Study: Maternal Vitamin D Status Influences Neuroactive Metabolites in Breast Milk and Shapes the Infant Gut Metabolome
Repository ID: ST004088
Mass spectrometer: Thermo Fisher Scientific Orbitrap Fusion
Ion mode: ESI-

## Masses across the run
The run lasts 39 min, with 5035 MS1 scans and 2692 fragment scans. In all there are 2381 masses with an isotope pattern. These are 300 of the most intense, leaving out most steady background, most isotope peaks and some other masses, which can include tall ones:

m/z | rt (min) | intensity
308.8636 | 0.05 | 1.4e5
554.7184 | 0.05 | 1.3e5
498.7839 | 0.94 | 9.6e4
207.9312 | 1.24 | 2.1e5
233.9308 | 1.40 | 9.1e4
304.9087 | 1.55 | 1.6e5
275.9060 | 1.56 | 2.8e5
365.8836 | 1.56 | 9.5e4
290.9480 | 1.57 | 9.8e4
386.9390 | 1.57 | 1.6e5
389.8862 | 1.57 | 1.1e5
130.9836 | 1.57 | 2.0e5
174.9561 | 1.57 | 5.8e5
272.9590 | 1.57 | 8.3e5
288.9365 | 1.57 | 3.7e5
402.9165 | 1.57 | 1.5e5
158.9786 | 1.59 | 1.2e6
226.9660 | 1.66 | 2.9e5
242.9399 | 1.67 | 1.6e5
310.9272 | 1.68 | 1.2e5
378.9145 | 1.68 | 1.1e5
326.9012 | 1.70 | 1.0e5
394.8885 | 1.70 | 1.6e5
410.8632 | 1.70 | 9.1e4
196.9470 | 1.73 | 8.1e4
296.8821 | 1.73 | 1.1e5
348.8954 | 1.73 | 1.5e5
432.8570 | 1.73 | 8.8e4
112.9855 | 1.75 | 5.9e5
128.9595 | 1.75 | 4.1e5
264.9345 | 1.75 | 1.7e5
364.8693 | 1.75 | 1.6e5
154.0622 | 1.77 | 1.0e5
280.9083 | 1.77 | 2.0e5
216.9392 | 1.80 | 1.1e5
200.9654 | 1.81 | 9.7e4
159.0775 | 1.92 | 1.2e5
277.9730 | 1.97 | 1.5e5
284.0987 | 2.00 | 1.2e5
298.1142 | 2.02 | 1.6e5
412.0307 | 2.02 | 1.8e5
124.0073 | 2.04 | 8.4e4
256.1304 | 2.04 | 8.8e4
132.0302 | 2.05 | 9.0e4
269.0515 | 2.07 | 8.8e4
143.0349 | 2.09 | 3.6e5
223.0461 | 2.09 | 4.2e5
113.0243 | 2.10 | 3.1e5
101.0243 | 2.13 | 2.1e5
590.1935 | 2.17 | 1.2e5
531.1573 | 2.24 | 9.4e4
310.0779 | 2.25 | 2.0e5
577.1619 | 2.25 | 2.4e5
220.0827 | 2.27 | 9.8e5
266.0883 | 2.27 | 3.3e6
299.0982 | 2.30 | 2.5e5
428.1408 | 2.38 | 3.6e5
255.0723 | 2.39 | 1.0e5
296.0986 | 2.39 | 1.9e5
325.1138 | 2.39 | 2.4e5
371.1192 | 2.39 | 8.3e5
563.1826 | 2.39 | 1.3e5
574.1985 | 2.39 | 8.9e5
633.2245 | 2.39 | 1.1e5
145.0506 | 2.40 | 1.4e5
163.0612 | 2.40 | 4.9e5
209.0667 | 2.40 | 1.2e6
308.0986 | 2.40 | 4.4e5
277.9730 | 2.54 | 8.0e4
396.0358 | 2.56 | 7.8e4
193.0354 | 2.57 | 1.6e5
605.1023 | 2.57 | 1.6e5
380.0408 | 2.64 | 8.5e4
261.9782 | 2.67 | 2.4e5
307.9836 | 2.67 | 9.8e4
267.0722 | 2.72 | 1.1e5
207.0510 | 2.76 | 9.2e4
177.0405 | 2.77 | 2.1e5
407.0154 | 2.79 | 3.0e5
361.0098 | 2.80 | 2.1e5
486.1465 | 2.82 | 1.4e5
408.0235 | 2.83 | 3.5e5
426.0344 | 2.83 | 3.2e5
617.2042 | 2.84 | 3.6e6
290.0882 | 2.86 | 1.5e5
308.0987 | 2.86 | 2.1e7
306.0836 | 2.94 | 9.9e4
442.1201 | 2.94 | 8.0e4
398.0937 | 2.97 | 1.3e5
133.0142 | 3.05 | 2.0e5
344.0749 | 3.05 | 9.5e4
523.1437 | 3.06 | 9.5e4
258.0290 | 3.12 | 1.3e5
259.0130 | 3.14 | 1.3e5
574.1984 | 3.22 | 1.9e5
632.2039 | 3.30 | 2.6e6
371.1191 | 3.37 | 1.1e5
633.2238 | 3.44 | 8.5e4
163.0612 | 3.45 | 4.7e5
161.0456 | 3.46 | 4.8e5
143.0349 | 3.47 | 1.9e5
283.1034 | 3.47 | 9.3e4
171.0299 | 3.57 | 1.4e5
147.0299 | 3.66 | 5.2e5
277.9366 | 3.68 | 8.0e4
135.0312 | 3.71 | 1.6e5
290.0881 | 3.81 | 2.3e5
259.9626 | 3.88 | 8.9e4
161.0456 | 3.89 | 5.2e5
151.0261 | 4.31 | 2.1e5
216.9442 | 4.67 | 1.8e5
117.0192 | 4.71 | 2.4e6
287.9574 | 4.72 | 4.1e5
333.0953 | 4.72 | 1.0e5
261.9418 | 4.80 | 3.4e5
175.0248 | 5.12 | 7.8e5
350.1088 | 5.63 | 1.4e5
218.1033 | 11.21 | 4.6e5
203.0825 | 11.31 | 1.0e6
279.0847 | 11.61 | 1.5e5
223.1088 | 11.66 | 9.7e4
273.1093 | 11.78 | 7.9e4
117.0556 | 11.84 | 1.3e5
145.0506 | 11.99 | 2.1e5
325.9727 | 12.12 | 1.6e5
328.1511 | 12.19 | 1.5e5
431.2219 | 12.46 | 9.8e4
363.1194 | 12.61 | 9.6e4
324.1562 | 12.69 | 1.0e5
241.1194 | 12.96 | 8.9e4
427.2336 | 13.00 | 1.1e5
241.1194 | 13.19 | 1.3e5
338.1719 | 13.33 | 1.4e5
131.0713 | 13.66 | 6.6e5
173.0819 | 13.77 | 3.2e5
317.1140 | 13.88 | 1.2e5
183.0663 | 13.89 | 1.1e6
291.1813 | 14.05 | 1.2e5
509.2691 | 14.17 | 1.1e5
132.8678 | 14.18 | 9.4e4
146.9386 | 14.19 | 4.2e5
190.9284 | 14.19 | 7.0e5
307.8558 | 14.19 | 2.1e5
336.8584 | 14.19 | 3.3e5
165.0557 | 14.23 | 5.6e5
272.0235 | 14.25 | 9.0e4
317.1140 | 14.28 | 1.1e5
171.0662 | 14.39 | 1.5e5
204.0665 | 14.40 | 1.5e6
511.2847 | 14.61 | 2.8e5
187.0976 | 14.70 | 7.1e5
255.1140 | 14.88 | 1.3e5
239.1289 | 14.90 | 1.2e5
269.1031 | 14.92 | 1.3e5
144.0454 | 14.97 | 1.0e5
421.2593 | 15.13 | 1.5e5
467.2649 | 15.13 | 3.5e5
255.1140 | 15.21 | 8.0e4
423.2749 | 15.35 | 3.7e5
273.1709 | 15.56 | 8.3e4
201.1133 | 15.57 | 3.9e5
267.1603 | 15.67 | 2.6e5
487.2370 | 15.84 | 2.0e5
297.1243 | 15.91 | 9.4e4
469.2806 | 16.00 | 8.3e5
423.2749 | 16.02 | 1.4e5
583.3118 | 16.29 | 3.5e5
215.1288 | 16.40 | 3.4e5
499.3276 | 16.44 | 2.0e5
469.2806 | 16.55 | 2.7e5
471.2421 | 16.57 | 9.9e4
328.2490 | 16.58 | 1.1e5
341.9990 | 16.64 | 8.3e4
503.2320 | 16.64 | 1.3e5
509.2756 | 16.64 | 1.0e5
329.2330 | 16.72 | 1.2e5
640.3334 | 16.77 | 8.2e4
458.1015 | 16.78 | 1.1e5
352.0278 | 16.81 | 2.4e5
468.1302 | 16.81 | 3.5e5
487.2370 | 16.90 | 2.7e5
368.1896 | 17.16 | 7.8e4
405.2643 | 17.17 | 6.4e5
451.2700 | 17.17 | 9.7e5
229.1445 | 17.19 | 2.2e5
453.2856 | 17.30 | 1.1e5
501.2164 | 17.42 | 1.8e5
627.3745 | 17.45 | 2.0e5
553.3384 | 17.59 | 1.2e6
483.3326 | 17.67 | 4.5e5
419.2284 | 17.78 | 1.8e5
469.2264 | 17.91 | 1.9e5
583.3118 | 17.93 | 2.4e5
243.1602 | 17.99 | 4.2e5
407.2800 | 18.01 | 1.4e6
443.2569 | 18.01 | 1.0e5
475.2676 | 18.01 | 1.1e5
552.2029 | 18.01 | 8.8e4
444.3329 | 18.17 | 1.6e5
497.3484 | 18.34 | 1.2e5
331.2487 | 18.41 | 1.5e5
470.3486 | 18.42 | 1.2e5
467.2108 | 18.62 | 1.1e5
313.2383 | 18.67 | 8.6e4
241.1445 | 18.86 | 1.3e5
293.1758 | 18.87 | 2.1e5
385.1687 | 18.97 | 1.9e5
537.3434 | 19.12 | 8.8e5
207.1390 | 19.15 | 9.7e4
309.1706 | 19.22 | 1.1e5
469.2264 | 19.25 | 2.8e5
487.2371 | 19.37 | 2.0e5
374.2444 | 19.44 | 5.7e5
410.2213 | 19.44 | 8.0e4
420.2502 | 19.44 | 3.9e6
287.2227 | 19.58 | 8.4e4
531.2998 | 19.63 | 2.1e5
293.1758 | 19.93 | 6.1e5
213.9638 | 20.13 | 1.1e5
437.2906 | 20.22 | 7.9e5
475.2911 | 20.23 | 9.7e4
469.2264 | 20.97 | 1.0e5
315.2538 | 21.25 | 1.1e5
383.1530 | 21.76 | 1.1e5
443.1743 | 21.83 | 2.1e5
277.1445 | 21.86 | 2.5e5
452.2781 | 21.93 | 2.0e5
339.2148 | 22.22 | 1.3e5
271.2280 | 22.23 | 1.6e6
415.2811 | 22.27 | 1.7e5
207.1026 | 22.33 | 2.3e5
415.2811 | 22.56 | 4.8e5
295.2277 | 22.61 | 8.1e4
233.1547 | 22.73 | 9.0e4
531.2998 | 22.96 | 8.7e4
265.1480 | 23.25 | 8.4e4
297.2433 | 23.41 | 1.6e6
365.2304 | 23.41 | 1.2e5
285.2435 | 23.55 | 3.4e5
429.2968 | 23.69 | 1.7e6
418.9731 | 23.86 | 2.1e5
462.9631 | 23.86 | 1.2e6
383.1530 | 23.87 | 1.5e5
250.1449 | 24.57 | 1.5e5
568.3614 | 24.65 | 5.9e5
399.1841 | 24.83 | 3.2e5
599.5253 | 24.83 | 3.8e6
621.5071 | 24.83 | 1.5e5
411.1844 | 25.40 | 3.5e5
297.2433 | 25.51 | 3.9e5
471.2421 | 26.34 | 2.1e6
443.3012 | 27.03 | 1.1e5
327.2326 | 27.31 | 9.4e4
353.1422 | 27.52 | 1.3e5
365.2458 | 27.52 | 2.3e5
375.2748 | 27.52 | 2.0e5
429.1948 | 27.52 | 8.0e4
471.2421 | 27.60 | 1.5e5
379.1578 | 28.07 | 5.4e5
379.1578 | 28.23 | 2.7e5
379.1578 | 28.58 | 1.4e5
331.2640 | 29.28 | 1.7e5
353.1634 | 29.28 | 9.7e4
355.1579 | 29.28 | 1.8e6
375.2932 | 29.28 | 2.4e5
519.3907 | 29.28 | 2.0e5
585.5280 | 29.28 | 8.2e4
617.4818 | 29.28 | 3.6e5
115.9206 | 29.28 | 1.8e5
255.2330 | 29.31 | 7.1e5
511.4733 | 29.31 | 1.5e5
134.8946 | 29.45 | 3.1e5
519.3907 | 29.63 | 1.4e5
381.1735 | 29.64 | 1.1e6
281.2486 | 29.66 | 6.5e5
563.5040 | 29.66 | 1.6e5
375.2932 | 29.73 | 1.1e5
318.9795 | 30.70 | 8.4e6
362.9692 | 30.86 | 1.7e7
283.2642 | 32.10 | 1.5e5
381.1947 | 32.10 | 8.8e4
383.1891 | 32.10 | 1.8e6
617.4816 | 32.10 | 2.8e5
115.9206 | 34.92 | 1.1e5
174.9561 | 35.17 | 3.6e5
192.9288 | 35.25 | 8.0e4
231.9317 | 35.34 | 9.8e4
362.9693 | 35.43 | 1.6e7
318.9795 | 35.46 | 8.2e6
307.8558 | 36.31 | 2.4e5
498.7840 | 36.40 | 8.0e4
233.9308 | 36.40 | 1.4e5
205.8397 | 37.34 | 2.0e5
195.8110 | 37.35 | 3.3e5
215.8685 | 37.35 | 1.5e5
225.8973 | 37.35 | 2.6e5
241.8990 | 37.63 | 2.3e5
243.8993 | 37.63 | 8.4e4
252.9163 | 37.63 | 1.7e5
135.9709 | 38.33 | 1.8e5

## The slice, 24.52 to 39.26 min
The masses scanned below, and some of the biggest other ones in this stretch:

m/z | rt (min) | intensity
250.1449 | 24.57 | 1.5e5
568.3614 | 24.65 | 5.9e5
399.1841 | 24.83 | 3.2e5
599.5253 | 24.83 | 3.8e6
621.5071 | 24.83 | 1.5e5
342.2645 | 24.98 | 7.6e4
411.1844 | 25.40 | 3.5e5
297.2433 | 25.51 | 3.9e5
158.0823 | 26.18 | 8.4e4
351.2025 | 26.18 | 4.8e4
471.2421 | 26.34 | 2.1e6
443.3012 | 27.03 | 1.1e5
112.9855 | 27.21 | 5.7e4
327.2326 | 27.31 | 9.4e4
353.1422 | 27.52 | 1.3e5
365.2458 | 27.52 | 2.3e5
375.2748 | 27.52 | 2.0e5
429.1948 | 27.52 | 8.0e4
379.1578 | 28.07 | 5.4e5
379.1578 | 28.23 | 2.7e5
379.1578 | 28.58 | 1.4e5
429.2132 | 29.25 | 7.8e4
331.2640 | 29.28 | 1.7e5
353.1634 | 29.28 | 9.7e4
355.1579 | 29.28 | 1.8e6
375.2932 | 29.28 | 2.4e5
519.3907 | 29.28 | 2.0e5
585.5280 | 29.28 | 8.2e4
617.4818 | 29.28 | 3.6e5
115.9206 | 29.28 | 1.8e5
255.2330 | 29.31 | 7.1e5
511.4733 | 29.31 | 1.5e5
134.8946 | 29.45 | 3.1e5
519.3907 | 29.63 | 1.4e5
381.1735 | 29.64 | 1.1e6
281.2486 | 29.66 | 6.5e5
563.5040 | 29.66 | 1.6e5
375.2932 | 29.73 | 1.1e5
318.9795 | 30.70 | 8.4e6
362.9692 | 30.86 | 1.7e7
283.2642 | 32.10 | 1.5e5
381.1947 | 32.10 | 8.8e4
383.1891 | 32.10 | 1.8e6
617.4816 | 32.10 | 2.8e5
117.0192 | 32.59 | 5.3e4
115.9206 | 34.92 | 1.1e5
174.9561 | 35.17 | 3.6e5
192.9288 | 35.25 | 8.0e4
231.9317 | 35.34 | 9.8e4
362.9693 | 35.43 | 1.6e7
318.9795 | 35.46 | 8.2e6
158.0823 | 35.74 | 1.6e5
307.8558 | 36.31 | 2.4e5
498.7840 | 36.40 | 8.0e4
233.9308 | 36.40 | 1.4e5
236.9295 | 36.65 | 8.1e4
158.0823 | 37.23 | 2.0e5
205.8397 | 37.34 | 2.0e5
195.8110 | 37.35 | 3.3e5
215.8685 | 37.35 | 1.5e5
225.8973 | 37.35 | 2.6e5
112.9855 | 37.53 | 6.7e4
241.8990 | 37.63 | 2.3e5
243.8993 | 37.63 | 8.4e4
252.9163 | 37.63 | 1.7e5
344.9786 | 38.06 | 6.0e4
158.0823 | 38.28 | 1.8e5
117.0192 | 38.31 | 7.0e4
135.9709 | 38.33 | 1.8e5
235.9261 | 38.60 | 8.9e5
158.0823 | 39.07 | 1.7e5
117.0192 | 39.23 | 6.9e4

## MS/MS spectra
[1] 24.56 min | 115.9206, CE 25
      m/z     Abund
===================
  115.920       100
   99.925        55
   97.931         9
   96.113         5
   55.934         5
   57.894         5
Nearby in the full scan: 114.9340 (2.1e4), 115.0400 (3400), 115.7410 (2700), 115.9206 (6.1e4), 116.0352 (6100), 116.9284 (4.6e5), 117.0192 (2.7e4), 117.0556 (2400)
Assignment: Likely inorganic or metal-containing ion. Confidence 0.65.

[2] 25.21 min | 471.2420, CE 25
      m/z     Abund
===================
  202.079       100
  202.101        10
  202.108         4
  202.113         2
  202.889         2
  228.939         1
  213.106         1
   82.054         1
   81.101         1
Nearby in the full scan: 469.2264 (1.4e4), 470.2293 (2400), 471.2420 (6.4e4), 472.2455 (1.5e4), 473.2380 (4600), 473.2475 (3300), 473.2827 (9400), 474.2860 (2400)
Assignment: Tentative composition C24H39O7S-. Confidence 0.50.
Ranked candidates for C24H40O7S [M-H]-: Chenodeoxycholic acid sulfate, CC(CCC(=O)O)C1CCC2C3C(OS(=O)(=O)O)CC4CC(O)CCC4(C)C3CCC12C (8%) | deoxycholic acid 12-sulfate, CC(CCC(=O)O)C1CCC2C3CCC4CC(O)CCC4(C)C3CC(OS(=O)(=O)O)C12C (7%) | deoxycholic acid sulfate, CC(CCC(=O)OS(=O)(=O)O)C1CCC2C3C(O)CC4CCCCC4(C)C3CC(O)C12C (5%) | CC(CCC(=O)O)C1CCC2C3CCC4CC(OS(=O)(=O)O)CCC4(C)C3CC(O)C12C (3%) | other (77%)

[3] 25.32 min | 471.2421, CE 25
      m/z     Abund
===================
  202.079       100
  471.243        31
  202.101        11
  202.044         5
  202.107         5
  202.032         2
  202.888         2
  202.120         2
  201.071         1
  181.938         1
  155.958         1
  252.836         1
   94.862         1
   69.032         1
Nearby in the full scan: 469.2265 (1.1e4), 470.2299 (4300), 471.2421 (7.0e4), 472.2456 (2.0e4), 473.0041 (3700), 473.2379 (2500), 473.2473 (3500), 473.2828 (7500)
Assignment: Tentative composition C24H39O7S-. Confidence 0.50.
Ranked candidates for C24H40O7S [M-H]-: Chenodeoxycholic acid sulfate, CC(CCC(=O)O)C1CCC2C3C(OS(=O)(=O)O)CC4CC(O)CCC4(C)C3CCC12C (8%) | deoxycholic acid 12-sulfate, CC(CCC(=O)O)C1CCC2C3CCC4CC(O)CCC4(C)C3CC(OS(=O)(=O)O)C12C (7%) | deoxycholic acid sulfate, CC(CCC(=O)OS(=O)(=O)O)C1CCC2C3C(O)CC4CCCCC4(C)C3CC(O)C12C (5%) | CC(CCC(=O)O)C1CCC2C3CCC4CC(OS(=O)(=O)O)CCC4(C)C3CC(O)C12C (3%) | other (77%)

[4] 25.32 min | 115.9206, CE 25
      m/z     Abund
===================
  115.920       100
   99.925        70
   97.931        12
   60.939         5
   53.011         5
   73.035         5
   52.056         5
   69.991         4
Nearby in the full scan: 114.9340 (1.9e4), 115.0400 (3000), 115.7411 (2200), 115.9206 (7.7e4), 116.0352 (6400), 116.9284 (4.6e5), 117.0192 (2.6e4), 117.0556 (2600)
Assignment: Likely inorganic or metal-containing ion. Confidence 0.65.

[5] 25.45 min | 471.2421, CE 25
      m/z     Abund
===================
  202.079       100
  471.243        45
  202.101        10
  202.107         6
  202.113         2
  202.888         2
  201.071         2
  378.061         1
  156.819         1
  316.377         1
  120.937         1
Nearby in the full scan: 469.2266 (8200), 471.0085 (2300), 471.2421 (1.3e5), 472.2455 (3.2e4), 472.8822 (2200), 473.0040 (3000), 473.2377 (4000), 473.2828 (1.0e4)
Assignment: Tentative composition C24H39O7S-. Confidence 0.50.
Ranked candidates for C24H40O7S [M-H]-: Chenodeoxycholic acid sulfate, CC(CCC(=O)O)C1CCC2C3C(OS(=O)(=O)O)CC4CC(O)CCC4(C)C3CCC12C (8%) | deoxycholic acid 12-sulfate, CC(CCC(=O)O)C1CCC2C3CCC4CC(O)CCC4(C)C3CC(OS(=O)(=O)O)C12C (7%) | deoxycholic acid sulfate, CC(CCC(=O)OS(=O)(=O)O)C1CCC2C3C(O)CC4CCCCC4(C)C3CC(O)C12C (5%) | CC(CCC(=O)O)C1CCC2C3CCC4CC(OS(=O)(=O)O)CCC4(C)C3CC(O)C12C (3%) | other (77%)

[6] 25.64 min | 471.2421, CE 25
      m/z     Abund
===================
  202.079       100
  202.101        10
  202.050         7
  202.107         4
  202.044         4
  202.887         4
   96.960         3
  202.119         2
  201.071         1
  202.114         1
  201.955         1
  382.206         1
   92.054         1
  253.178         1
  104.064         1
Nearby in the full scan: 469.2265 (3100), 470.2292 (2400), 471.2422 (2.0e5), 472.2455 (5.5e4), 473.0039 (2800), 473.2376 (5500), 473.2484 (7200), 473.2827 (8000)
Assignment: Tentative composition C24H39O7S-. Confidence 0.50.
Ranked candidates for C24H40O7S [M-H]-: Chenodeoxycholic acid sulfate, CC(CCC(=O)O)C1CCC2C3C(OS(=O)(=O)O)CC4CC(O)CCC4(C)C3CCC12C (8%) | deoxycholic acid 12-sulfate, CC(CCC(=O)O)C1CCC2C3CCC4CC(O)CCC4(C)C3CC(OS(=O)(=O)O)C12C (7%) | deoxycholic acid sulfate, CC(CCC(=O)OS(=O)(=O)O)C1CCC2C3C(O)CC4CCCCC4(C)C3CC(O)C12C (5%) | CC(CCC(=O)O)C1CCC2C3CCC4CC(OS(=O)(=O)O)CCC4(C)C3CC(O)C12C (3%) | other (77%)

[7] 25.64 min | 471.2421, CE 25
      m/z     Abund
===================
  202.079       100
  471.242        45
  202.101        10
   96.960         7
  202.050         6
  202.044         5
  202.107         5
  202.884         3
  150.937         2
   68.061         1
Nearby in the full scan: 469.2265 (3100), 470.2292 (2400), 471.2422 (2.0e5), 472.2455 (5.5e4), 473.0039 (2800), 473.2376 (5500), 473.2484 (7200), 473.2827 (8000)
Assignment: Tentative composition C24H39O7S-. Confidence 0.50.
Assigned peaks: 471.242 = C24H39O7S- (precursor) | 96.960 = HO4S-
Ranked candidates for C24H40O7S [M-H]-: Chenodeoxycholic acid sulfate, CC(CCC(=O)O)C1CCC2C3C(OS(=O)(=O)O)CC4CC(O)CCC4(C)C3CCC12C (8%) | deoxycholic acid 12-sulfate, CC(CCC(=O)O)C1CCC2C3CCC4CC(O)CCC4(C)C3CC(OS(=O)(=O)O)C12C (7%) | deoxycholic acid sulfate, CC(CCC(=O)OS(=O)(=O)O)C1CCC2C3C(O)CC4CCCCC4(C)C3CC(O)C12C (5%) | CC(CCC(=O)O)C1CCC2C3CCC4CC(OS(=O)(=O)O)CCC4(C)C3CC(O)C12C (3%) | other (77%)

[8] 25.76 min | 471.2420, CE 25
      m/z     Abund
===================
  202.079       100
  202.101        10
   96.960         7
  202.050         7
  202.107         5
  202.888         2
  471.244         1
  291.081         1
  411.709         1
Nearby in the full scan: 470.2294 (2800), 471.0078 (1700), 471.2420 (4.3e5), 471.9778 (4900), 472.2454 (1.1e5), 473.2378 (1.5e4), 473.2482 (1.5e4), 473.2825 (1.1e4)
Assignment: Tentative composition C24H39O7S-. Confidence 0.50.
Assigned peaks: 471.244 = C24H39O7S- (precursor) | 96.960 = HO4S-
Ranked candidates for C24H40O7S [M-H]-: Chenodeoxycholic acid sulfate, CC(CCC(=O)O)C1CCC2C3C(OS(=O)(=O)O)CC4CC(O)CCC4(C)C3CCC12C (8%) | deoxycholic acid 12-sulfate, CC(CCC(=O)O)C1CCC2C3CCC4CC(O)CCC4(C)C3CC(OS(=O)(=O)O)C12C (7%) | deoxycholic acid sulfate, CC(CCC(=O)OS(=O)(=O)O)C1CCC2C3C(O)CC4CCCCC4(C)C3CC(O)C12C (5%) | CC(CCC(=O)O)C1CCC2C3CCC4CC(OS(=O)(=O)O)CCC4(C)C3CC(O)C12C (3%) | other (77%)

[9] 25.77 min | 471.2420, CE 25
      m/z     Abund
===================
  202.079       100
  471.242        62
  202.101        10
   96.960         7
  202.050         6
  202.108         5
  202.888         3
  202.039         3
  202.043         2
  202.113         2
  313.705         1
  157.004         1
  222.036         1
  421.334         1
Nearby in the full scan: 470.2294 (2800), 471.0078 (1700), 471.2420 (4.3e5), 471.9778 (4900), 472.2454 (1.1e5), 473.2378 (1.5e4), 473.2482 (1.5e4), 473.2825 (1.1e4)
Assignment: Tentative composition C24H39O7S-. Confidence 0.50.
Assigned peaks: 471.242 = C24H39O7S- (precursor) | 96.960 = HO4S-
Ranked candidates for C24H40O7S [M-H]-: Chenodeoxycholic acid sulfate, CC(CCC(=O)O)C1CCC2C3C(OS(=O)(=O)O)CC4CC(O)CCC4(C)C3CCC12C (8%) | deoxycholic acid 12-sulfate, CC(CCC(=O)O)C1CCC2C3CCC4CC(O)CCC4(C)C3CC(OS(=O)(=O)O)C12C (7%) | deoxycholic acid sulfate, CC(CCC(=O)OS(=O)(=O)O)C1CCC2C3C(O)CC4CCCCC4(C)C3CC(O)C12C (5%) | CC(CCC(=O)O)C1CCC2C3CCC4CC(OS(=O)(=O)O)CCC4(C)C3CC(O)C12C (3%) | other (77%)

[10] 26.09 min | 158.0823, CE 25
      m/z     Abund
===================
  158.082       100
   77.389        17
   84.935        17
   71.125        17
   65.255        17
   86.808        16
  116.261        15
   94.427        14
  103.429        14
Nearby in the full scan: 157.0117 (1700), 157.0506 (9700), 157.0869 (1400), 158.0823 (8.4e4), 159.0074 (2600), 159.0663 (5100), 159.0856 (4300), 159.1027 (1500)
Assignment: Tentative composition C7H12NO3-. This scan alone may not settle the call. Some main peaks are unassigned, so the spectrum may be mixed.

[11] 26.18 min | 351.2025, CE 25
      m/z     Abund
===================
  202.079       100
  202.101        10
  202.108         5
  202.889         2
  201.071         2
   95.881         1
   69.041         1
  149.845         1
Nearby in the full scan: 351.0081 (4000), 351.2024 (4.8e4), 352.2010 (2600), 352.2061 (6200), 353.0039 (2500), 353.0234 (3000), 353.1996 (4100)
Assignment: Candidate ion formulas, none certain: C17H27N4O4- 0.11.

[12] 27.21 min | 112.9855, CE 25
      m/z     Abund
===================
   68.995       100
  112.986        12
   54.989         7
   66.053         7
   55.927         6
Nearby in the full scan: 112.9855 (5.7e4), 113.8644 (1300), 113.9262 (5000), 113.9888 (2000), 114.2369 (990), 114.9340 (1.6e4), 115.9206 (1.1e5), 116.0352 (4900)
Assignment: C2F3O2-; most likely C2HF3O2 as [M-H]-. No structure assigned. Confidence 0.99. Class: Carboxylic acids and derivatives.
Assigned peaks: 112.986 = C2F3O2- (precursor) | 68.995 = CF3-
Ranked candidates for C2HF3O2 [M-H]-: Trifluoroacetic acid, O=C(O)C(F)(F)F (48%) | 2,2-difluoro-2-hydroxyacetyl fluoride, O=C(F)C(O)(F)F (10%) | difluoromethyl carbonofluoridate, O=C(F)OC(F)F (5%) | other (37%)

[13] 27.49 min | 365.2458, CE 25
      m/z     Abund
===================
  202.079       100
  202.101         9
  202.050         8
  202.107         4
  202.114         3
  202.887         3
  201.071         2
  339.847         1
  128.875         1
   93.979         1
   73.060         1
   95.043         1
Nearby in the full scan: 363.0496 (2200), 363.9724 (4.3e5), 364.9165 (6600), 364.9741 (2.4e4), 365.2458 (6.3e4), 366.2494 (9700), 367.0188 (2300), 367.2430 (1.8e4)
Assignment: Candidate ion formulas, none certain: C20H33N2O4- 0.13.

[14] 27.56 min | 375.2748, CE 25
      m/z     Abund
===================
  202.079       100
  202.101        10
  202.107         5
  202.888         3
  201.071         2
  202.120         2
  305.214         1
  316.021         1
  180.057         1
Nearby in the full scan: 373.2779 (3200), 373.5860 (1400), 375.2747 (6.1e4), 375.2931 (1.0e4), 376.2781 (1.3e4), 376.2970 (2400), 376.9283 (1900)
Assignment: Tentative composition C20H39O6-.

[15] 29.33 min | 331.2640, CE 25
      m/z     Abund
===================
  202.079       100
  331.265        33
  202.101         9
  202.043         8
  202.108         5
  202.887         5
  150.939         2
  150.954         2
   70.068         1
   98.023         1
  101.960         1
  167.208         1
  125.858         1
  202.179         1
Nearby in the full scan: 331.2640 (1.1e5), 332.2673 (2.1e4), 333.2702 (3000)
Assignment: Tentative composition C22H35O2-. Some main peaks are unassigned, so the spectrum may be mixed.

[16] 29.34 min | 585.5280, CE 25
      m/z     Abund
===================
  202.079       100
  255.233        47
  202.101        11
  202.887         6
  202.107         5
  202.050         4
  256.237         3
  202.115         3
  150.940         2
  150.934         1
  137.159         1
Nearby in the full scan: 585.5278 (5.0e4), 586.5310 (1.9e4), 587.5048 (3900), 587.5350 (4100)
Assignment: Candidate ion formulas, none certain: C36H73O3S- 0.10.

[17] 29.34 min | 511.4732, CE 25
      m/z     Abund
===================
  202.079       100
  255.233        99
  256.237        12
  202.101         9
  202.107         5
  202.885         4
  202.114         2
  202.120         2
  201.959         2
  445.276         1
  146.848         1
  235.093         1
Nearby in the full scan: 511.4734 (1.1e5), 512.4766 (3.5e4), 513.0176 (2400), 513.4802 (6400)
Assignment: Ion formula C32H63O4-; adduct and structure open.

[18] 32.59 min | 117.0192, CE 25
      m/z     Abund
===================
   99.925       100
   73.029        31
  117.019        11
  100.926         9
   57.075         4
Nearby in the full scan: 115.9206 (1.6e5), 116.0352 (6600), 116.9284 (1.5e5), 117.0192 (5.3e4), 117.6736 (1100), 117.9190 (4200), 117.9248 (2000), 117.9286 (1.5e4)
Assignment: C4H5O4-; most likely C4H6O4 as [M-H]-. No structure assigned. The spectrum may be mixed.

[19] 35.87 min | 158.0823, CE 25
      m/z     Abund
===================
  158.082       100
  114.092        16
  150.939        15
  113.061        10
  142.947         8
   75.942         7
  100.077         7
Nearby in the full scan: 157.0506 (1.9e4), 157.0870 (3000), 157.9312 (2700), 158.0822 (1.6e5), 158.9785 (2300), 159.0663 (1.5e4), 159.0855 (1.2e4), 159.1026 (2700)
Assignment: C7H12NO3-; most likely C7H13NO3 as [M-H]-. No structure assigned. Confidence 0.95.
Assigned peaks: 158.082 = C7H12NO3- (precursor) | 114.092 = C6H12NO- | 113.061 = C6H9O2- | 100.077 = C5H10NO-
Ranked candidates for C7H13NO3 [M-H]-: 2-methylbutyrylglycine, CCC(C)C(=O)NCC(=O)O (20%) | other (80%)

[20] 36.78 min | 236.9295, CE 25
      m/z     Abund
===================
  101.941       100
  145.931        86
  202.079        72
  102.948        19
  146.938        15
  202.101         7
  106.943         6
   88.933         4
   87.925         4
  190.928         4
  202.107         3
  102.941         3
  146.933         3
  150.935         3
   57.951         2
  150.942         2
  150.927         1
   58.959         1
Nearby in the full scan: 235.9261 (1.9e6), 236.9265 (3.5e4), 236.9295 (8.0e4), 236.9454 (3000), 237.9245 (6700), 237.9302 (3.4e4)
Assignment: Likely inorganic or metal-containing ion. Confidence 0.80.

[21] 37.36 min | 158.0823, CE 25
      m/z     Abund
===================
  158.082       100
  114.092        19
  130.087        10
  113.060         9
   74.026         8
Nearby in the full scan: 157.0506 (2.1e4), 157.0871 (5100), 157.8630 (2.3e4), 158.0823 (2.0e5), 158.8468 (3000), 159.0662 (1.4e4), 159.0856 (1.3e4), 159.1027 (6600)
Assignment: C7H12NO3-; most likely C7H13NO3 as [M-H]-. No structure assigned. Confidence 0.97. Class: Carboxylic acids and derivatives.
Assigned peaks: 158.082 = C7H12NO3- (precursor) | 130.087 = C6H12NO2- | 114.092 = C6H12NO- | 113.060 = C6H9O2-
Ranked candidates for C7H13NO3 [M-H]-: 2-methylbutyrylglycine, CCC(C)C(=O)NCC(=O)O (49%) | 5-formamido-2-methylpentanoic acid, CC(CCCNC=O)C(=O)O (4%) | 2-formamido-3-methylpentanoic acid, CCC(C)C(NC=O)C(=O)O (4%) | 2-formamido-4-methylpentanoic acid, CC(C)CC(NC=O)C(=O)O (3%) | other (40%)

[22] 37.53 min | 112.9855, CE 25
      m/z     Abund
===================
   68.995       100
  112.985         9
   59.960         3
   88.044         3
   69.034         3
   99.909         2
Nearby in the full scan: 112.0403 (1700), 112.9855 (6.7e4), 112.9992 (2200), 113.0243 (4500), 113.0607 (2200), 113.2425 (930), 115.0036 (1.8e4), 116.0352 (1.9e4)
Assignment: C2F3O2-; most likely C2HF3O2 as [M-H]-. No structure assigned. Confidence 0.98. Class: Carboxylic acids and derivatives.
Assigned peaks: 112.985 = C2F3O2- (precursor) | 68.995 = CF3-
Ranked candidates for C2HF3O2 [M-H]-: Trifluoroacetic acid, O=C(O)C(F)(F)F (50%) | 2,2-difluoro-2-hydroxyacetyl fluoride, O=C(F)C(O)(F)F (10%) | difluoromethyl carbonofluoridate, O=C(F)OC(F)F (5%) | other (35%)

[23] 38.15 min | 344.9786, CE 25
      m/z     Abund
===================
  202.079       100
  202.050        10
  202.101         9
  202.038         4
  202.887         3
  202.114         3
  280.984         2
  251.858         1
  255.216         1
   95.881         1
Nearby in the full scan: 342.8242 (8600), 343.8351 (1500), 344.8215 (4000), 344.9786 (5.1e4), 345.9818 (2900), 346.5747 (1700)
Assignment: Candidate ion formulas, none certain: C16H11BrClN2- 0.20.

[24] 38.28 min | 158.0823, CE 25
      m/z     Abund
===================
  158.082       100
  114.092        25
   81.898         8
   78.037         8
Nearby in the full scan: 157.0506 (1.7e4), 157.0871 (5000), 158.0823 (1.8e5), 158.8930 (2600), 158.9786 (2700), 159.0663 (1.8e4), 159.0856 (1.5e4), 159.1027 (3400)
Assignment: C7H12NO3-; most likely C7H13NO3 as [M-H]-. No structure assigned. Confidence 0.91.
Assigned peaks: 158.082 = C7H12NO3- (precursor) | 114.092 = C6H12NO-

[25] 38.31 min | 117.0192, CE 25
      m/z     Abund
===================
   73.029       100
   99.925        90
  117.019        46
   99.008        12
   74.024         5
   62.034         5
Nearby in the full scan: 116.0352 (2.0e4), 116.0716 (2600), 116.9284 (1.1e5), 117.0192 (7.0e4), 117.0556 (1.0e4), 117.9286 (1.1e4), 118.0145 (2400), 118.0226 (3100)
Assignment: C4H5O4-; most likely C4H6O4 as [M-H]-. No structure assigned. Confidence 0.99.
Assigned peaks: 117.019 = C4H5O4- (precursor) | 99.008 = C4H3O3- | 73.029 = C3H5O2-
Ranked candidates for C4H6O4 [M-H]-: Succinic acid, O=C(O)CCC(=O)O (38%) | other (62%)

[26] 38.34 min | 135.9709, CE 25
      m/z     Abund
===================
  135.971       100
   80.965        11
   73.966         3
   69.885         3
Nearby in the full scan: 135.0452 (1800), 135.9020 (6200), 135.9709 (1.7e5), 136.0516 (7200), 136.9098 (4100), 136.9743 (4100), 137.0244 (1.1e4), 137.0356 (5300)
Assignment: Ion formula C2H2NO4S-; adduct and structure open. Confidence 0.95.
Assigned peaks: 135.971 = C2H2NO4S- (precursor) | 80.965 = HO3S-

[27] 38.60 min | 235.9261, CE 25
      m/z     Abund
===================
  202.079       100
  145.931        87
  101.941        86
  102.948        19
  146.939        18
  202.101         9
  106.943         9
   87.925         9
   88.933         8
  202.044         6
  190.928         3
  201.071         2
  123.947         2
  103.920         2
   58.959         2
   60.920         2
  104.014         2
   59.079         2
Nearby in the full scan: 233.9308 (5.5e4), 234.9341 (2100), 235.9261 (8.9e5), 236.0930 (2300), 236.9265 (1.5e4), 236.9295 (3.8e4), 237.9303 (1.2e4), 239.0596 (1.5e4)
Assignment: Likely inorganic or metal-containing ion. Confidence 0.80.

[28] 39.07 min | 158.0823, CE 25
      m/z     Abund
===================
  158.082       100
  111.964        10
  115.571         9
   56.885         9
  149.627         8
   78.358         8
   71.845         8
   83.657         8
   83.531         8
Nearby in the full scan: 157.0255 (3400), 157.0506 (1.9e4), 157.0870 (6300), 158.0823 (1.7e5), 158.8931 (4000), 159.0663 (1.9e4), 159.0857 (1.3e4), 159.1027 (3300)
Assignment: Ion formula C7H12NO3-; adduct and structure open. This scan alone may not settle the call.

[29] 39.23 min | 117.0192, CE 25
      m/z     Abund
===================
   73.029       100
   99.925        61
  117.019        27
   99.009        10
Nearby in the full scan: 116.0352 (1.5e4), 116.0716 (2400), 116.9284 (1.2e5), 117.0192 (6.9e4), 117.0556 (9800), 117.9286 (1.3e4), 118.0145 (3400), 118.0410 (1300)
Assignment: C4H5O4-; most likely C4H6O4 as [M-H]-. No structure assigned. Confidence 0.99.
Assigned peaks: 117.019 = C4H5O4- (precursor) | 99.009 = C4H3O3- | 73.029 = C3H5O2-
Ranked candidates for C4H6O4 [M-H]-: Succinic acid, O=C(O)CCC(=O)O (38%) | other (62%)

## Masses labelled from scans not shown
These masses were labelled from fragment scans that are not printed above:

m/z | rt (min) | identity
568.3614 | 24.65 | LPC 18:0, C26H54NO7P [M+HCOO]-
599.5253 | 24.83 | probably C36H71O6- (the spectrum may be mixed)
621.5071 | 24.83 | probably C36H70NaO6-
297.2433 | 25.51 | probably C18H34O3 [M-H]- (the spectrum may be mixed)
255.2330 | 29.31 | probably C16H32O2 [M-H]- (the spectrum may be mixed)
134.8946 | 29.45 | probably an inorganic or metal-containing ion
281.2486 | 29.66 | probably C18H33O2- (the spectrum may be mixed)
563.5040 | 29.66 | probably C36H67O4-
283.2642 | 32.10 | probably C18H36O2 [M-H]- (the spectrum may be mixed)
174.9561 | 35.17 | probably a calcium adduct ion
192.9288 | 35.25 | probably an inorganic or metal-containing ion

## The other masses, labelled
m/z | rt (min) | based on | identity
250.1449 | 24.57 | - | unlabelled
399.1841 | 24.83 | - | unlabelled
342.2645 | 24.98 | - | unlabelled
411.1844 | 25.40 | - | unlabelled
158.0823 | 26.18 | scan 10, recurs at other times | tentatively C7H12NO3- (the spectrum may be mixed) (perhaps background, or a peak's tail)
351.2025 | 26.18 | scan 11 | unlabelled
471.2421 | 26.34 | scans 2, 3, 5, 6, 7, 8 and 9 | tentatively C24H39O7S-
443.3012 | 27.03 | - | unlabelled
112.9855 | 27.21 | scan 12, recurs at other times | probably C2HF3O2 [M-H]- (perhaps background, or a peak's tail)
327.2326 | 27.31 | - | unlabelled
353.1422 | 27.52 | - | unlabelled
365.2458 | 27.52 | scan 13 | unlabelled
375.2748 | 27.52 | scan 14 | tentatively C20H39O6-
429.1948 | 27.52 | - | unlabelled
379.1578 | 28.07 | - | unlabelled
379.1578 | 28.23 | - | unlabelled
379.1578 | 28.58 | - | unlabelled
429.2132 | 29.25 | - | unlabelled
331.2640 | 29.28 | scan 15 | tentatively C22H35O2- (the spectrum may be mixed)
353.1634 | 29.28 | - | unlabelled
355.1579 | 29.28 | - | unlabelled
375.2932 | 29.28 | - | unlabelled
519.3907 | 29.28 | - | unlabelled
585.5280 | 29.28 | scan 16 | unlabelled
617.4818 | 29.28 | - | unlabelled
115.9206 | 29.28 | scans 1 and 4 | probably an inorganic or metal-containing ion
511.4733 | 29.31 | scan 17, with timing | probably [2M-H]- of the molecule that gives 255.2330 (C16H32O2)
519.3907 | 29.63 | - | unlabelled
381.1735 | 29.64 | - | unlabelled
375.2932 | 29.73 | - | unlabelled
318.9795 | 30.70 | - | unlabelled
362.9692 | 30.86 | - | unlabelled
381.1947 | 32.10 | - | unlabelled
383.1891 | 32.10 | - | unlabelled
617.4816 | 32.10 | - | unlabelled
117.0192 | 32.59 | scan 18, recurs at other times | probably C4H6O4 [M-H]- (the spectrum may be mixed) (perhaps background, or a peak's tail)
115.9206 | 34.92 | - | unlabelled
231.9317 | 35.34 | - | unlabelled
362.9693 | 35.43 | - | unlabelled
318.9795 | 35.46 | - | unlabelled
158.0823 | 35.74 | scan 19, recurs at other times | probably C7H13NO3 [M-H]- (perhaps background, or a peak's tail)
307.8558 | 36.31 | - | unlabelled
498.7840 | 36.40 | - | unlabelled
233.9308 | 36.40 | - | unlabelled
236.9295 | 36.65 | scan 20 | probably an inorganic or metal-containing ion
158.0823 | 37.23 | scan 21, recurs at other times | probably C7H13NO3 [M-H]- (perhaps background, or a peak's tail)
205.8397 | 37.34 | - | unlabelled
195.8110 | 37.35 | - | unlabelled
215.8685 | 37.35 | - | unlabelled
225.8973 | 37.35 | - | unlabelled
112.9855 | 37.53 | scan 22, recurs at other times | probably C2HF3O2 [M-H]- (perhaps background, or a peak's tail)
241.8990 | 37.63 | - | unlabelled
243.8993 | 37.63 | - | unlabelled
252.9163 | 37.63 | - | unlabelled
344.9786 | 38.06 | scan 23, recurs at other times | unlabelled (perhaps background, or a peak's tail)
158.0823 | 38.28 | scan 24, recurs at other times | probably C7H13NO3 [M-H]- (perhaps background, or a peak's tail)
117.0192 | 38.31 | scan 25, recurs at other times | probably C4H6O4 [M-H]- (perhaps background, or a peak's tail)
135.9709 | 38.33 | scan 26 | C2H2NO4S-
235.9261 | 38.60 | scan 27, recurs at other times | probably an inorganic or metal-containing ion (perhaps background, or a peak's tail)
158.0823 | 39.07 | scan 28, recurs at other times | probably C7H12NO3- (perhaps background, or a peak's tail)
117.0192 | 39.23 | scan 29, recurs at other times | probably C4H6O4 [M-H]- (perhaps background, or a peak's tail)

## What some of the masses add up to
- At 29.31 min, 2 masses probably come from one molecule, C16H32O2: 255.2330 [M-H]- and 511.4733 [2M-H]-.